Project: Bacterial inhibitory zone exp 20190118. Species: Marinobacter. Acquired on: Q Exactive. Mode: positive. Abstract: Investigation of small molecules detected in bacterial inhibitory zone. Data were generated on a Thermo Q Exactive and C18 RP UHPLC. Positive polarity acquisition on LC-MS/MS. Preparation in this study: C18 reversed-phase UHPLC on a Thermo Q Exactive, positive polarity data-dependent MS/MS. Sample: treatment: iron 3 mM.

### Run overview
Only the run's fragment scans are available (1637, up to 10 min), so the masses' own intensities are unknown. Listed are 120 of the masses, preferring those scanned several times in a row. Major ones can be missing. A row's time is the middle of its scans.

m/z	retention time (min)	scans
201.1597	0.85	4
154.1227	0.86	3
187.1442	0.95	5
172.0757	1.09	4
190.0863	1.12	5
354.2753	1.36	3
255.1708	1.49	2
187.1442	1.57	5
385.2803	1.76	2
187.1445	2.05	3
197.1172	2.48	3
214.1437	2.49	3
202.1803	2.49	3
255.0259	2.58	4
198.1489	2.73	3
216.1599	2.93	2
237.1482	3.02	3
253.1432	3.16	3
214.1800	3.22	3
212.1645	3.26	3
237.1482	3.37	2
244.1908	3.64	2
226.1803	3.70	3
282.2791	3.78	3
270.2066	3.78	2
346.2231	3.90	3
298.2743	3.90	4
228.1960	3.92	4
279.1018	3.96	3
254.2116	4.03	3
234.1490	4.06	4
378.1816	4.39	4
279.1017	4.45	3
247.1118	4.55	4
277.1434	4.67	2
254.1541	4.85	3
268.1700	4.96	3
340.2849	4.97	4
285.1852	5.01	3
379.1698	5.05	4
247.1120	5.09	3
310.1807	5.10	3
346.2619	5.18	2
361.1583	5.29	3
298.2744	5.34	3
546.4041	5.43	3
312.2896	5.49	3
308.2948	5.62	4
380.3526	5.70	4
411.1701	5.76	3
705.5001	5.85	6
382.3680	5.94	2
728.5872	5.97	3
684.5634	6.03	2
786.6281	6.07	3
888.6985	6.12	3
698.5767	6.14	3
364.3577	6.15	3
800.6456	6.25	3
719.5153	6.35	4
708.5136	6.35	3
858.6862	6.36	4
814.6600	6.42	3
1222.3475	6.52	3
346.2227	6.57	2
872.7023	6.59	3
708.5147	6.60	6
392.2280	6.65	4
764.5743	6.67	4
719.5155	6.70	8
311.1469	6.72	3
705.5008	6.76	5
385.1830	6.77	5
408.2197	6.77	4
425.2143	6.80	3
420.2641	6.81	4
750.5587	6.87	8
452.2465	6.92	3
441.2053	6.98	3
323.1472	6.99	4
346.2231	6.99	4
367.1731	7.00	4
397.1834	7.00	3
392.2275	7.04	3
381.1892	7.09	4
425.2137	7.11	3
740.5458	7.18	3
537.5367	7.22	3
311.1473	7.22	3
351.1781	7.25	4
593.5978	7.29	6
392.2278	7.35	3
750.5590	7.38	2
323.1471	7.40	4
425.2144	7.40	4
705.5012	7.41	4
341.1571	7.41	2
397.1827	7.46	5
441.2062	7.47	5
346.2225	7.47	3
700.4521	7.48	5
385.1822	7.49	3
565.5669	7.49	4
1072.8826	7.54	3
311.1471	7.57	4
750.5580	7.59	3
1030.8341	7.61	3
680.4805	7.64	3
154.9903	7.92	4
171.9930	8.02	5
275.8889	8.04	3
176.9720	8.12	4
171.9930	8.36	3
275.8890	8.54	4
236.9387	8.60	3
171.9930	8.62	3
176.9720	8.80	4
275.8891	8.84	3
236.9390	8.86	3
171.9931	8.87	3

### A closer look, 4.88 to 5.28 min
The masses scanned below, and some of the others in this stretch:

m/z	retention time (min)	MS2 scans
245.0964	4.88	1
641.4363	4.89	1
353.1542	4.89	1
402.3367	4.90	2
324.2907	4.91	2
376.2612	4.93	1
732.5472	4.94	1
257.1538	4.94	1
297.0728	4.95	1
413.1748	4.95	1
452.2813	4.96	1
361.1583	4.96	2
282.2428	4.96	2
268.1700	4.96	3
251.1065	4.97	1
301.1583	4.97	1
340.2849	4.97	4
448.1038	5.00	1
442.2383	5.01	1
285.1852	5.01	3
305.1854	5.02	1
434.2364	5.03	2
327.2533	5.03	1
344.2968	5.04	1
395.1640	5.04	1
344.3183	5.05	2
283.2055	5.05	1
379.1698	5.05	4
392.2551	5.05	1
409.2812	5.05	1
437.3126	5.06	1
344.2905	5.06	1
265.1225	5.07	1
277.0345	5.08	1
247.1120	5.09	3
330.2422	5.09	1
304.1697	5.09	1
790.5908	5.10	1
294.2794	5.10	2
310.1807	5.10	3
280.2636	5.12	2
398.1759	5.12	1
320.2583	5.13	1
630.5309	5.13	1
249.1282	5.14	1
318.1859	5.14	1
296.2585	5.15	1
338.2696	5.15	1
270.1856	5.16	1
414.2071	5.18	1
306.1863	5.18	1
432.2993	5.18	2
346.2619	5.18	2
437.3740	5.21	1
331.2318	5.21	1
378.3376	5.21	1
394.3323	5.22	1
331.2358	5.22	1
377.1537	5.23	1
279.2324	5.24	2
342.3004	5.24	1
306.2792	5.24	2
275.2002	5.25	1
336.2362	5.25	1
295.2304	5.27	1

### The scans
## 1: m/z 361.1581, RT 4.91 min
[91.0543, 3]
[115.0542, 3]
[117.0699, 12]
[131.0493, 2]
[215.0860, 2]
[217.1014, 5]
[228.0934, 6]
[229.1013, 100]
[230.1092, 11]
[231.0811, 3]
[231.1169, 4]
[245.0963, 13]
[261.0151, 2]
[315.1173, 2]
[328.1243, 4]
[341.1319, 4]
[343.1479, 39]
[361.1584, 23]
Likely formula C27H20O ([M+H]+, ion C27H21O+). Estimated probability 0.80.
Peaks:
- 117.0699 = C9H9+
- 217.1014 = C17H13+
- 229.1013 = C18H13+
- 230.1092 = C18H14+•
- 245.0963 = C18H13O+
- 343.1479 = C27H19+
- 361.1584 = C27H21O+ precursor

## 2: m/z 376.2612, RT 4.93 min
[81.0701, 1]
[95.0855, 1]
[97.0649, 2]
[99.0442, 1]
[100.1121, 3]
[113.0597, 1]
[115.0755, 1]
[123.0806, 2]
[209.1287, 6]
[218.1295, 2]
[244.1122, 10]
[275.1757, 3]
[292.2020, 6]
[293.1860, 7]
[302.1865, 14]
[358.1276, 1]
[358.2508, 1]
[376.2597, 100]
Tentative composition C21H34N3O3+. A better scan would help confirm this. Estimated probability 0.55.
Peaks:
- 81.0701 = C6H9+
- 95.0855 = C7H11+
- 97.0649 = C6H9O+
- 99.0442 = C5H7O2+
- 100.1121 = C6H14N+
- 113.0597 = C6H9O2+
- 115.0755 = C6H11O2+
- 209.1287 = C11H17N2O2+
- 218.1295 = C12H16N3O+
- 275.1757 = C16H23N2O2+
- 292.2020 = C16H26N3O2+
- 293.1860 = C16H25N2O3+
- 302.1865 = C17H24N3O2+
- 358.2508 = C21H32N3O2+
- 376.2597 = C21H34N3O3+ precursor

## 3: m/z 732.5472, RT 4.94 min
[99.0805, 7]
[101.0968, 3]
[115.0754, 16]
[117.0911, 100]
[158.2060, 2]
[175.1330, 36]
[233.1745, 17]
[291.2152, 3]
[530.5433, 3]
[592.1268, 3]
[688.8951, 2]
Likely PPG (12), CC(O)COC(C)COC(C)COC(C)COC(C)COC(C)COC(C)COC(C)COC(C)COC(C)COC(C)COC(C)CO (C36H74O13, [M+NH4]+). Estimated probability 0.89. Likely class: Organooxygen compounds.
Chance of each structure for C36H74O13 [M+NH4]+:
- PPG (12), CC(O)COC(C)COC(C)COC(C)COC(C)COC(C)COC(C)COC(C)COC(C)COC(C)COC(C)COC(C)CO: 0.89
- not listed: 0.11
Peaks:
- 99.0805 = C6H11O+
- 115.0754 = C6H11O2+
- 117.0911 = C6H13O2+
- 175.1330 = C9H19O3+
- 233.1745 = C12H25O4+

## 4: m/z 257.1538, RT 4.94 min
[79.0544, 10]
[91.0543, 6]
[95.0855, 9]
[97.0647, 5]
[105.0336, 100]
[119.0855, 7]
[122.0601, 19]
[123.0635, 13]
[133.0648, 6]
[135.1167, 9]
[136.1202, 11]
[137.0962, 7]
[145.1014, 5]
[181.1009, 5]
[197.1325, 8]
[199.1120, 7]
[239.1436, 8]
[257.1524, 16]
Likely formula C17H20O2 ([M+H]+, ion C17H21O2+). Estimated probability 0.84.
Peaks:
- 79.0544 = C6H7+
- 91.0543 = C7H7+
- 95.0855 = C7H11+
- 97.0647 = C6H9O+
- 105.0336 = C7H5O+
- 119.0855 = C9H11+
- 133.0648 = C9H9O+
- 135.1167 = C10H15+
- 137.0962 = C9H13O+
- 145.1014 = C11H13+
- 181.1009 = C14H13+
- 197.1325 = C15H17+
- 199.1120 = C14H15O+
- 239.1436 = C17H19O+
- 257.1524 = C17H21O2+ precursor

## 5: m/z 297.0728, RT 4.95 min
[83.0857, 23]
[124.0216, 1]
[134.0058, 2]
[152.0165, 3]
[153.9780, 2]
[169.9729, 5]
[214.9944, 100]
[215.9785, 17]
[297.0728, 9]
Tentatively N-cyclohexyl-1,3-benzothiazole-2-sulfonamide, O=S(=O)(NC1CCCCC1)c1nc2ccccc2s1 (C13H16N2O2S2, [M+H]+). Estimated probability 0.58. Likely class: Benzothiazoles.
Chance of each structure for C13H16N2O2S2 [M+H]+:
- N-cyclohexyl-1,3-benzothiazole-2-sulfonamide, O=S(=O)(NC1CCCCC1)c1nc2ccccc2s1: 0.58
- not listed: 0.42
Peaks:
- 83.0857 = C6H11+
- 169.9729 = C6H4NOS2+
- 214.9944 = C7H7N2O2S2+
- 297.0728 = C13H17N2O2S2+ precursor

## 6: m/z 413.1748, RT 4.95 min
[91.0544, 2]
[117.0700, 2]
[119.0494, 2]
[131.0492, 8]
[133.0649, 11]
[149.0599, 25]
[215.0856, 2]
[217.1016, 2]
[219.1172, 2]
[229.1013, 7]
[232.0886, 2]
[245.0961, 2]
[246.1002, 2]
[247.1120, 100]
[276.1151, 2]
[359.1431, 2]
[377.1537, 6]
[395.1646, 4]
Likely formula C27H24O4 ([M+H]+, ion C27H25O4+). Estimated probability 0.72.
Peaks:
- 131.0492 = C9H7O+
- 133.0649 = C9H9O+
- 149.0599 = C9H9O2+
- 229.1013 = C18H13+
- 247.1120 = C18H15O+
- 377.1537 = C27H21O2+
- 395.1646 = C27H23O3+

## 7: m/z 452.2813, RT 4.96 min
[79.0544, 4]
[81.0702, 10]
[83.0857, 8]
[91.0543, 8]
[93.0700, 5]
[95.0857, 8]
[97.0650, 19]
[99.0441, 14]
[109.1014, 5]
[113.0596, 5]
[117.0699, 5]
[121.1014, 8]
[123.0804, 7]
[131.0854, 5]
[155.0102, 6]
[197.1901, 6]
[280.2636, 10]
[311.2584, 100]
Candidate ion formulas, none certain: C28H38NO4+, score 0.64; C25H42NO4S+, score 0.34. If C28H38NO4+: fragments: 197.1901 C13H25O+, 131.0854 C10H11+, 121.1014 C9H13+, 117.0699 C9H9+, 113.0596 C6H9O2+, 109.1014 C8H13+, 99.0441 C5H7O2+, 97.0650 C6H9O+, 95.0857 C7H11+, 93.0700 C7H9+, 91.0543 C7H7+, 83.0857 C6H11+, 81.0702 C6H9+, 79.0544 C6H7+. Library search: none.

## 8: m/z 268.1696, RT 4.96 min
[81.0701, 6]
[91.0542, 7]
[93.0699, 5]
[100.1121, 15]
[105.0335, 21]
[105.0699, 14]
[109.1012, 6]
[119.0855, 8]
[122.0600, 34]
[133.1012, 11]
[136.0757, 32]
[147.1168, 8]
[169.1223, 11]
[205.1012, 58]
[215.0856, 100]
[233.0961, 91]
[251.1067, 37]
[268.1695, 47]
Likely formula C18H21NO ([M+H]+, ion C18H22NO+). Some main peaks are unassigned, so the spectrum may be mixed.

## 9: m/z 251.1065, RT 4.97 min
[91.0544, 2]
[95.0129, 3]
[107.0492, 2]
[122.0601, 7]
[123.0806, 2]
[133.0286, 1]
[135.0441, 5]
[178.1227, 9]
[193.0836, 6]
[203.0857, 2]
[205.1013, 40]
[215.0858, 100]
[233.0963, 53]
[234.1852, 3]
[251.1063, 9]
Likely formula C17H14O2 ([M+H]+, ion C17H15O2+). Estimated probability 0.77.
Chance of each structure for C17H14O2 [M+H]+:
- spiro[1,2-dihydroindene-3,3'-4H-isochromene]-1'-one, O=C1OC2(CCc3ccccc32)Cc2ccccc21: 0.12
- 3-[(E)-2-phenylethenyl]-3,4-dihydroisochromen-1-one, O=C1OC(C=Cc2ccccc2)Cc2ccccc21: 0.03
- O=C1OC2(Cc3ccccc3C2)Cc2ccccc21 (in silico): 0.03
- not listed: 0.82
Peaks:
- 135.0441 = C8H7O2+
- 205.1013 = C16H13+
- 215.0858 = C17H11+
- 233.0963 = C17H13O+
- 251.1063 = C17H15O2+ precursor

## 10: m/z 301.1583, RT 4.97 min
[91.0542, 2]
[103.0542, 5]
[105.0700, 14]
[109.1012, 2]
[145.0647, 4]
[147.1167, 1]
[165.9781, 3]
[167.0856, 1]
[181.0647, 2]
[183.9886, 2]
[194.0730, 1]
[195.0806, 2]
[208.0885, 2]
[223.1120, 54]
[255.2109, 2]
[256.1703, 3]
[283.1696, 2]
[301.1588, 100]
Precursor loses C6H6 to 223.1120. Candidate ion formulas, none certain: C22H21O+, score 0.76; C14H25N2O3S+, score 0.12. If C22H21O+: fragment formulas: 223.1120 C16H15O+, 195.0806 C14H11O+, 145.0647 C10H9O+, 105.0700 C8H9+, 103.0542 C8H7+. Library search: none.

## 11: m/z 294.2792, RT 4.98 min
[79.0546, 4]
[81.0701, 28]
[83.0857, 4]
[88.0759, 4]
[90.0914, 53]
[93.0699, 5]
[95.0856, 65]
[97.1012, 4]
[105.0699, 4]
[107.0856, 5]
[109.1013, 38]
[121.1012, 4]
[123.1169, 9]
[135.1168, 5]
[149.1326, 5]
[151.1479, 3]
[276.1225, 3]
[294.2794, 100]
Tentative composition C19H36NO+. Estimated probability 0.72.
Peaks:
- 79.0546 = C6H7+
- 81.0701 = C6H9+
- 83.0857 = C6H11+
- 88.0759 = C4H10NO+
- 90.0914 = C4H12NO+
- 93.0699 = C7H9+
- 95.0856 = C7H11+
- 97.1012 = C7H13+
- 105.0699 = C8H9+
- 107.0856 = C8H11+
- 109.1013 = C8H13+
- 121.1012 = C9H13+
- 123.1169 = C9H15+
- 135.1168 = C10H15+
- 149.1326 = C11H17+
- 151.1479 = C11H19+
- 294.2794 = C19H36NO+ precursor

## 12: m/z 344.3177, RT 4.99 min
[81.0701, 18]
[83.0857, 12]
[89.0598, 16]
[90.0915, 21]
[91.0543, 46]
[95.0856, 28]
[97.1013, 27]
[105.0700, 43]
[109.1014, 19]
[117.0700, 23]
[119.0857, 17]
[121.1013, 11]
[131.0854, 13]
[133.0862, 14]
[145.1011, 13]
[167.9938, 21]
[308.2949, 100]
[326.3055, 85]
Tentative composition C20H42NO3+. A better scan would help confirm this. Estimated probability 0.71.
Peaks:
- 81.0701 = C6H9+
- 83.0857 = C6H11+
- 90.0915 = C4H12NO+
- 91.0543 = C7H7+
- 95.0856 = C7H11+
- 97.1013 = C7H13+
- 105.0700 = C8H9+
- 109.1014 = C8H13+
- 117.0700 = C9H9+
- 119.0857 = C9H11+
- 121.1013 = C9H13+
- 131.0854 = C10H11+
- 145.1011 = C11H13+
- 308.2949 = C20H38NO+
- 326.3055 = C20H40NO2+

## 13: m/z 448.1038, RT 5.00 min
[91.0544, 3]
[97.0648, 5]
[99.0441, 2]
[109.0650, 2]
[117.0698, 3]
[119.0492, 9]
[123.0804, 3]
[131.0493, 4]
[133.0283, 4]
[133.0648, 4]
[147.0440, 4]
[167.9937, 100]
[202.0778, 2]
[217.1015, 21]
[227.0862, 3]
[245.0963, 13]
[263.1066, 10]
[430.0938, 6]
Candidate ion formulas, none certain: C24H18NO8+, score 0.72; C19H23NNaO8S+, score 0.18. If C24H18NO8+: peaks explained: 430.0938 C24H16NO7+, 263.1066 C18H15O2+, 245.0963 C18H13O+, 217.1015 C17H13+, 133.0648 C9H9O+, 119.0492 C8H7O+, 97.0648 C6H9O+. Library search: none.

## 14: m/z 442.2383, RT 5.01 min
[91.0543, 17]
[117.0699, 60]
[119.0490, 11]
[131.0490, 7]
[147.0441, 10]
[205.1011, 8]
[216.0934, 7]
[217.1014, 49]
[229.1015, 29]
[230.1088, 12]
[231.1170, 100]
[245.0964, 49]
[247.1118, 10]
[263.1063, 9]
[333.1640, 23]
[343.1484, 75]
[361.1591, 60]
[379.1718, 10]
Candidate ion formulas, none certain: C29H32NO3+, score 0.73. The first would be C29H31NO3 as [M+H]+. If C29H32NO3+: fragment formulas: 361.1591 C27H21O+, 343.1484 C27H19+, 333.1640 C26H21+, 263.1063 C18H15O2+, 247.1118 C18H15O+, 245.0964 C18H13O+, 231.1170 C18H15+, 229.1015 C18H13+, 217.1014 C17H13+, 205.1011 C16H13+, 147.0441 C9H7O2+, 131.0490 C9H7O+, 119.0490 C8H7O+, 117.0699 C9H9+, 91.0543 C7H7+. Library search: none.

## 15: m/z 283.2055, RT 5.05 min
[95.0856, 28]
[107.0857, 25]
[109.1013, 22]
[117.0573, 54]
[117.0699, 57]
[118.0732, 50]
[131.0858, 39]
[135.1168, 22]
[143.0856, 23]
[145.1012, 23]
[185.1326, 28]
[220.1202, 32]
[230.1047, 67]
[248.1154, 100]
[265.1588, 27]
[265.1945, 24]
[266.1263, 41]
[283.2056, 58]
Tentative composition C20H27O+. Estimated probability 0.85.
Chance of each structure for C20H26O [M+H]+:
- 3,4-didehydroretinal, CC(C=CC=C(C)C=CC1=C(C)C=CCC1(C)C)=CC=O: 0.12
- C=C1CC2C3CC=C4C=CCCC4(C)C3CCC2(C)C1=O: 0.07
- not listed: 0.81
Peaks:
- 95.0856 = C7H11+
- 107.0857 = C8H11+
- 109.1013 = C8H13+
- 117.0699 = C9H9+
- 131.0858 = C10H11+
- 135.1168 = C10H15+
- 143.0856 = C11H11+
- 145.1012 = C11H13+
- 185.1326 = C14H17+
- 265.1945 = C20H25+
- 283.2056 = C20H27O+ precursor

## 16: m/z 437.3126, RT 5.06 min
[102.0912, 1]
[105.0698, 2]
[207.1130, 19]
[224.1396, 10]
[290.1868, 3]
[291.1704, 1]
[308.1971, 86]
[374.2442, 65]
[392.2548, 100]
Precursor loses C2H7N to 392.2548. Candidate ion formulas, none certain: C23H41N4O4+, score 0.63. The first would be C23H40N4O4 as [M+H]+. If C23H41N4O4+: peaks explained: 392.2548 C21H34N3O4+, 374.2442 C21H32N3O3+, 308.1971 C16H26N3O3+, 224.1396 C11H18N3O2+, 207.1130 C11H15N2O2+. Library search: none.

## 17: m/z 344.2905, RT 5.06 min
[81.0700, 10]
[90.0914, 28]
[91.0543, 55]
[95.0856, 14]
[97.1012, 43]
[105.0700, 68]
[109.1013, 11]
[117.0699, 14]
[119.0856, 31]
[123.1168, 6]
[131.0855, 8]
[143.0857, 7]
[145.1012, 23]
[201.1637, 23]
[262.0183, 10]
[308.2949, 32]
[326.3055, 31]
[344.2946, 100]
By mass alone: 143.0857 C11H11+, 131.0855 C10H11+, 123.1168 C9H15+, 119.0856 C9H11+, 117.0699 C9H9+, 109.1013 C8H13+, 105.0700 C8H9+, 97.1012 C7H13+, 95.0856 C7H11+, 91.0543 C7H7+, 90.0914 C4H12NO+, 81.0700 C6H9+. Candidate ion formulas, none certain: C18H38N3O3+, score 0.22. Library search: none.

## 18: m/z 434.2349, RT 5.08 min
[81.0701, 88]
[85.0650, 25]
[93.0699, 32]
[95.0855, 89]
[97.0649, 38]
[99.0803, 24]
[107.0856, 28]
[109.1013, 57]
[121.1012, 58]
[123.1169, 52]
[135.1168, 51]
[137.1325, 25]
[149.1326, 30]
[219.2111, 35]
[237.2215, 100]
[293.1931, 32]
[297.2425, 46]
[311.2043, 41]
Candidate ion formulas, none certain: C24H36NO4S+, score 0.79. The first would be C24H35NO4S as [M+H]+. If C24H36NO4S+: peaks explained: 311.2043 C18H31O2S+, 297.2425 C18H33O3+, 293.1931 C18H29OS+, 237.2215 C16H29O+, 219.2111 C16H27+, 149.1326 C11H17+, 137.1325 C10H17+, 135.1168 C10H15+, 123.1169 C9H15+, 121.1012 C9H13+, 109.1013 C8H13+, 107.0856 C8H11+, 99.0803 C6H11O+, 97.0649 C6H9O+, 95.0855 C7H11+, 93.0699 C7H9+, 85.0650 C5H9O+, 81.0701 C6H9+. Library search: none.

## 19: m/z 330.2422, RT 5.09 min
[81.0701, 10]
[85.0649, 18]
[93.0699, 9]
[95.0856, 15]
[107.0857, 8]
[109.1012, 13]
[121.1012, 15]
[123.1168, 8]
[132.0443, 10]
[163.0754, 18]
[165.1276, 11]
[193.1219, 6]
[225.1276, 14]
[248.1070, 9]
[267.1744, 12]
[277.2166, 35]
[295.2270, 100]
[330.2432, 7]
By mass alone: 165.1276 C11H17O+, 123.1168 C9H15+, 121.1012 C9H13+, 109.1012 C8H13+, 107.0857 C8H11+, 95.0856 C7H11+, 93.0699 C7H9+, 85.0649 C5H9O+, 81.0701 C6H9+. No formula scored well. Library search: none.

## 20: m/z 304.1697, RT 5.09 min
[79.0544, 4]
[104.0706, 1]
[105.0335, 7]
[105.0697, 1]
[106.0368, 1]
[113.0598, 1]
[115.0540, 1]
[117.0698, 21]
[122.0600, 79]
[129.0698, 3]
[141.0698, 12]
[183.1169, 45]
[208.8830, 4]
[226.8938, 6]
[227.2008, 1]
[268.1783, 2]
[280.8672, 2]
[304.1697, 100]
Composition C21H22NO+; not identified further. Estimated probability 0.98.
Peaks:
- 79.0544 = C6H7+
- 105.0335 = C7H5O+
- 117.0698 = C9H9+
- 122.0600 = C7H8NO+
- 141.0698 = C11H9+
- 183.1169 = C14H15+
- 304.1697 = C21H22NO+ precursor

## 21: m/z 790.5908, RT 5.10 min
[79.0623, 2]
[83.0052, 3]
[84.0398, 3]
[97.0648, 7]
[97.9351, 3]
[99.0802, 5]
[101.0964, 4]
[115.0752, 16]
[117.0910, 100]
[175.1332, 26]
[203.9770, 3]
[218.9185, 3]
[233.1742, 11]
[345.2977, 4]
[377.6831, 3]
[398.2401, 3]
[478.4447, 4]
Likely CC(O)COC(C)COC(C)COC(C)COC(C)COC(C)COC(C)COC(C)COC(C)COC(C)COC(C)COC(C)COC(C)CO (C39H80O14, [M+NH4]+). Estimated probability 0.74.
Chance of each structure for C39H80O14 [M+NH4]+:
- CC(O)COC(C)COC(C)COC(C)COC(C)COC(C)COC(C)COC(C)COC(C)COC(C)COC(C)COC(C)COC(C)CO: 0.74
- not listed: 0.26
Peaks:
- 97.0648 = C6H9O+
- 99.0802 = C6H11O+
- 115.0752 = C6H11O2+
- 117.0910 = C6H13O2+
- 175.1332 = C9H19O3+
- 233.1742 = C12H25O4+

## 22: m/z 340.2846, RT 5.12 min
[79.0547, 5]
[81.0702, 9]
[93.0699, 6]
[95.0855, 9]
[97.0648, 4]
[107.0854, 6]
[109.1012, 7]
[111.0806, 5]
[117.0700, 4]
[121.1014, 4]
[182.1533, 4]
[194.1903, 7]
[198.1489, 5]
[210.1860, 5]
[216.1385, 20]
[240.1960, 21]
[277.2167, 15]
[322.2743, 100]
Likely formula C20H37NO3 ([M+H]+, ion C20H38NO3+). Estimated probability 0.95.
Peaks:
- 79.0547 = C6H7+
- 81.0702 = C6H9+
- 93.0699 = C7H9+
- 95.0855 = C7H11+
- 97.0648 = C6H9O+
- 107.0854 = C8H11+
- 109.1012 = C8H13+
- 111.0806 = C7H11O+
- 117.0700 = C9H9+
- 121.1014 = C9H13+
- 182.1533 = C11H20NO+
- 194.1903 = C13H24N+
- 198.1489 = C11H20NO2+
- 210.1860 = C13H24NO+
- 240.1960 = C14H26NO2+
- 277.2167 = C18H29O2+
- 322.2743 = C20H36NO2+

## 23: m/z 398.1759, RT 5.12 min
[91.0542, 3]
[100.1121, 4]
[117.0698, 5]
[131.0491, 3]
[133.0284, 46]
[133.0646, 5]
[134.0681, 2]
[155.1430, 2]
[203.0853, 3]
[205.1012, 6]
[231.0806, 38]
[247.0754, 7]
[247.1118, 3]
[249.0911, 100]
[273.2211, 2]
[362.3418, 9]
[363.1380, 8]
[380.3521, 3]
By mass alone: 117.0698 C9H9+. Candidate ion formulas, none certain: C26H24NO3+, score 0.49; C18H28N3O5S+, score 0.12. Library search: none.

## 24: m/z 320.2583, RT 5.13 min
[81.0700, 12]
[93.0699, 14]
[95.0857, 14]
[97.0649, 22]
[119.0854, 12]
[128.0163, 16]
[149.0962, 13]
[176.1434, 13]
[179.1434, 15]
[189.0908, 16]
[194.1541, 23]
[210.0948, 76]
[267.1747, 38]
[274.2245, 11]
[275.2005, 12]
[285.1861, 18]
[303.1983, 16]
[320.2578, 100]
Composition C20H34NO2+; not identified further. Another ion of the same compound would help confirm this. Estimated probability 0.97.
Peaks:
- 81.0700 = C6H9+
- 93.0699 = C7H9+
- 95.0857 = C7H11+
- 97.0649 = C6H9O+
- 119.0854 = C9H11+
- 149.0962 = C10H13O+
- 176.1434 = C12H18N+
- 179.1434 = C12H19O+
- 194.1541 = C12H20NO+
- 275.2005 = C18H27O2+
- 320.2578 = C20H34NO2+ precursor

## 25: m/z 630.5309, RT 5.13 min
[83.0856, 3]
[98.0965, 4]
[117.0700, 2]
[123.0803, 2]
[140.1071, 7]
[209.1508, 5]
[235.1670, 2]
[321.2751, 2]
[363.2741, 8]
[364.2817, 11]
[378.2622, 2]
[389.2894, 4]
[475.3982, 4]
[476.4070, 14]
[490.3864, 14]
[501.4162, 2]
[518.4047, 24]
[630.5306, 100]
Candidate ion formulas, none certain: C36H72NO7+, score 0.76. If C36H72NO7+: peaks explained: 518.4047 C28H56NO7+, 501.4162 C29H57O6+, 475.3982 C27H55O6+, 389.2894 C21H41O6+, 363.2741 C19H39O6+, 117.0700 C9H9+, 83.0856 C6H11+. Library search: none.

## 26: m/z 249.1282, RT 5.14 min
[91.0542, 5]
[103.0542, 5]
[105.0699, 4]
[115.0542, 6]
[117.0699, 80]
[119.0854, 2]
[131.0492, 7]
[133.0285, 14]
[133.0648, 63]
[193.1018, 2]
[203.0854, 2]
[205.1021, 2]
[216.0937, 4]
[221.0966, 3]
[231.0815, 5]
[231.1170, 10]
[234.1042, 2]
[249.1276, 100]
Composition C18H17O+; not identified further. Estimated probability 1.00.
Peaks:
- 91.0542 = C7H7+
- 103.0542 = C8H7+
- 105.0699 = C8H9+
- 115.0542 = C9H7+
- 117.0699 = C9H9+
- 131.0492 = C9H7O+
- 133.0648 = C9H9O+
- 231.1170 = C18H15+
- 249.1276 = C18H17O+ precursor

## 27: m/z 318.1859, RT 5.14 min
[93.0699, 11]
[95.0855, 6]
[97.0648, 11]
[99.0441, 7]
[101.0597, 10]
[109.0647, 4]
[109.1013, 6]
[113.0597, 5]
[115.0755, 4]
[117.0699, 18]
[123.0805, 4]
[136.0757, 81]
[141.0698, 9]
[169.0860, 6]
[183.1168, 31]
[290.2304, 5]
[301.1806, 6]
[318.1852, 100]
By mass alone: 141.0698 C11H9+, 117.0699 C9H9+, 115.0755 C6H11O2+, 109.1013 C8H13+, 95.0855 C7H11+, 93.0699 C7H9+. Candidate ion formulas, none certain: C22H24NO+, score 0.40. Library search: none.

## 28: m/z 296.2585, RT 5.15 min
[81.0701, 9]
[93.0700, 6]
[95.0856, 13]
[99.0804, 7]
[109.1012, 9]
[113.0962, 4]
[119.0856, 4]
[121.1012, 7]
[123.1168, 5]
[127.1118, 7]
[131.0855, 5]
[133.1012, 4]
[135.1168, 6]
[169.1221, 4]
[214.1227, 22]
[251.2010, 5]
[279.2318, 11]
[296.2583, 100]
Composition C18H34NO2+; not identified further. Estimated probability 1.00.
Peaks:
- 81.0701 = C6H9+
- 93.0700 = C7H9+
- 95.0856 = C7H11+
- 99.0804 = C6H11O+
- 109.1012 = C8H13+
- 113.0962 = C7H13O+
- 119.0856 = C9H11+
- 121.1012 = C9H13+
- 123.1168 = C9H15+
- 127.1118 = C8H15O+
- 131.0855 = C10H11+
- 133.1012 = C10H13+
- 135.1168 = C10H15+
- 169.1221 = C10H17O2+
- 251.2010 = C16H27O2+
- 279.2318 = C18H31O2+
- 296.2583 = C18H34NO2+ precursor

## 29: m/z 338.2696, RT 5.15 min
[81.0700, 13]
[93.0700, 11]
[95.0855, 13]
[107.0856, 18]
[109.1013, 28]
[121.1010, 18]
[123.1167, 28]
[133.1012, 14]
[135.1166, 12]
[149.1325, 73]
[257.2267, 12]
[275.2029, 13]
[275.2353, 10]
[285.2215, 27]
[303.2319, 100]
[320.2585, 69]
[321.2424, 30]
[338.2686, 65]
Composition C20H36NO3+; not identified further. Estimated probability 1.00.
Peaks:
- 81.0700 = C6H9+
- 93.0700 = C7H9+
- 95.0855 = C7H11+
- 107.0856 = C8H11+
- 109.1013 = C8H13+
- 121.1010 = C9H13+
- 123.1167 = C9H15+
- 133.1012 = C10H13+
- 135.1166 = C10H15+
- 149.1325 = C11H17+
- 257.2267 = C19H29+
- 285.2215 = C20H29O+
- 303.2319 = C20H31O2+
- 320.2585 = C20H34NO2+
- 321.2424 = C20H33O3+
- 338.2686 = C20H36NO3+ precursor

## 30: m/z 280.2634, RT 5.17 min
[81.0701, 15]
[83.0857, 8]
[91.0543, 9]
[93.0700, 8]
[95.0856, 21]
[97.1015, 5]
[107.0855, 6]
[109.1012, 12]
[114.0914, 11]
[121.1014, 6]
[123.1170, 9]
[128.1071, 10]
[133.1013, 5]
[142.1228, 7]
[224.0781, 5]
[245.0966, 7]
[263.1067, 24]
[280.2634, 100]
Tentative composition C18H34NO+. Estimated probability 0.85.
Peaks:
- 81.0701 = C6H9+
- 83.0857 = C6H11+
- 91.0543 = C7H7+
- 93.0700 = C7H9+
- 95.0856 = C7H11+
- 97.1015 = C7H13+
- 107.0855 = C8H11+
- 109.1012 = C8H13+
- 114.0914 = C6H12NO+
- 121.1014 = C9H13+
- 123.1170 = C9H15+
- 128.1071 = C7H14NO+
- 133.1013 = C10H13+
- 142.1228 = C8H16NO+
- 280.2634 = C18H34NO+ precursor

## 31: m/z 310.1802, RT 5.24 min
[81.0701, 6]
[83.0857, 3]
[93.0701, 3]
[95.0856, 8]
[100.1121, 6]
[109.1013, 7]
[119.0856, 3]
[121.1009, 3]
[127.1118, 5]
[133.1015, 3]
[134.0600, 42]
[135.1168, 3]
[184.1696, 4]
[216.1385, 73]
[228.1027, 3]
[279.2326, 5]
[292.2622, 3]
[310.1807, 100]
Tentative composition C20H24NO2+. Estimated probability 0.82.
Peaks:
- 81.0701 = C6H9+
- 83.0857 = C6H11+
- 93.0701 = C7H9+
- 95.0856 = C7H11+
- 100.1121 = C6H14N+
- 109.1013 = C8H13+
- 119.0856 = C9H11+
- 127.1118 = C8H15O+
- 133.1015 = C10H13+
- 134.0600 = C8H8NO+
- 135.1168 = C10H15+
- 216.1385 = C14H18NO+
- 228.1027 = C14H14NO2+
- 310.1807 = C20H24NO2+ precursor

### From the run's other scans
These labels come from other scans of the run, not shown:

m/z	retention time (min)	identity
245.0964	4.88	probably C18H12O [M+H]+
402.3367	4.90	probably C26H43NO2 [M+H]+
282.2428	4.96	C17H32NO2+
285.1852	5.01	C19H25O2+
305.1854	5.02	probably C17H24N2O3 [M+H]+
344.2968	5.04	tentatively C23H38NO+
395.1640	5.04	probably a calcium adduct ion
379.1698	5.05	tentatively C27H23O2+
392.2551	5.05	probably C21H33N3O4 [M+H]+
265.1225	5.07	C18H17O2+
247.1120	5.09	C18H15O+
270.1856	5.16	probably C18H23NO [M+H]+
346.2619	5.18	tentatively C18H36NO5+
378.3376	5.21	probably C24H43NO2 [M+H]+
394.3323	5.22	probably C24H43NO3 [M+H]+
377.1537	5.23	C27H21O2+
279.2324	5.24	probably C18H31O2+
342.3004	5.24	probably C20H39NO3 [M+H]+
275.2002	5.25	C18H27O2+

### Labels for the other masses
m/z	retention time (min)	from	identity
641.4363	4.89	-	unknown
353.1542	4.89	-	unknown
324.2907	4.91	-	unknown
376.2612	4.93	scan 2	tentatively C21H34N3O3+
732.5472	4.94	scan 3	likely PPG (12), C36H74O13 [M+NH4]+, usually a lab contaminant
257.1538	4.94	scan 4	probably C17H20O2 [M+H]+
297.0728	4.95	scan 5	tentatively N-cyclohexyl-1,3-benzothiazole-2-sulfonamide, C13H16N2O2S2 [M+H]+, usually a lab contaminant
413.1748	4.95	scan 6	probably C27H24O4 [M+H]+
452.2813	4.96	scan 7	unknown
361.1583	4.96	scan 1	probably C27H20O [M+H]+
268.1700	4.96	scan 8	probably C18H21NO [M+H]+ (the spectrum may be mixed)
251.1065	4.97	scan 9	probably C17H14O2 [M+H]+
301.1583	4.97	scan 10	unknown
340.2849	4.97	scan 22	probably C20H37NO3 [M+H]+
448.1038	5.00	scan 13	unknown
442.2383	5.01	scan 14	unknown
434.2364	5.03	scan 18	unknown
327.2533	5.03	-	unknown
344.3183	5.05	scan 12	tentatively C20H42NO3+
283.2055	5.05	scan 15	tentatively C20H27O+
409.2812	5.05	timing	probably [M+NH4]+ of the molecule that gives 392.2551 (C21H33N3O4)
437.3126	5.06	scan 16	unknown
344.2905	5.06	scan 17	unknown
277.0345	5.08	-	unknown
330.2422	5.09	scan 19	unknown
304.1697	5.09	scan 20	C21H22NO+
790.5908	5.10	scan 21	likely CC(O)COC(C)COC(C)COC(C)COC(C)COC(C)COC(C)COC(C)COC(C)COC(C)COC(C)COC(C)COC(C)CO, C39H80O14 [M+NH4]+, usually a lab contaminant
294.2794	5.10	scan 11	tentatively C19H36NO+
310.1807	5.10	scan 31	tentatively C20H24NO2+
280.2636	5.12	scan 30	tentatively C18H34NO+
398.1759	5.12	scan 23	unknown
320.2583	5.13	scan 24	probably C20H34NO2+
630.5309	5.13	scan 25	unknown
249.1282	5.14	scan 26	C18H17O+
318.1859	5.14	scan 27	unknown
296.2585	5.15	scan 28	C18H34NO2+
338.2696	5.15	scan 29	C20H36NO3+
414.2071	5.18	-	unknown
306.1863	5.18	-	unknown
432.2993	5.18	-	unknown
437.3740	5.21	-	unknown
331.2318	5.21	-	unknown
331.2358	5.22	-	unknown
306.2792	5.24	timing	probably [M+H-2H2O]+ of the molecule that gives 342.3004 (C20H39NO3)
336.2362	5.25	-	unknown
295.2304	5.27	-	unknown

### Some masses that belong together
- At 5.05 min, 2 masses probably come from one molecule, C21H33N3O4: 392.2551 [M+H]+ and 409.2812 [M+NH4]+.
- At 5.24 min, 2 masses probably come from one molecule, C20H39NO3: 342.3004 [M+H]+ and 306.2792 [M+H-2H2O]+.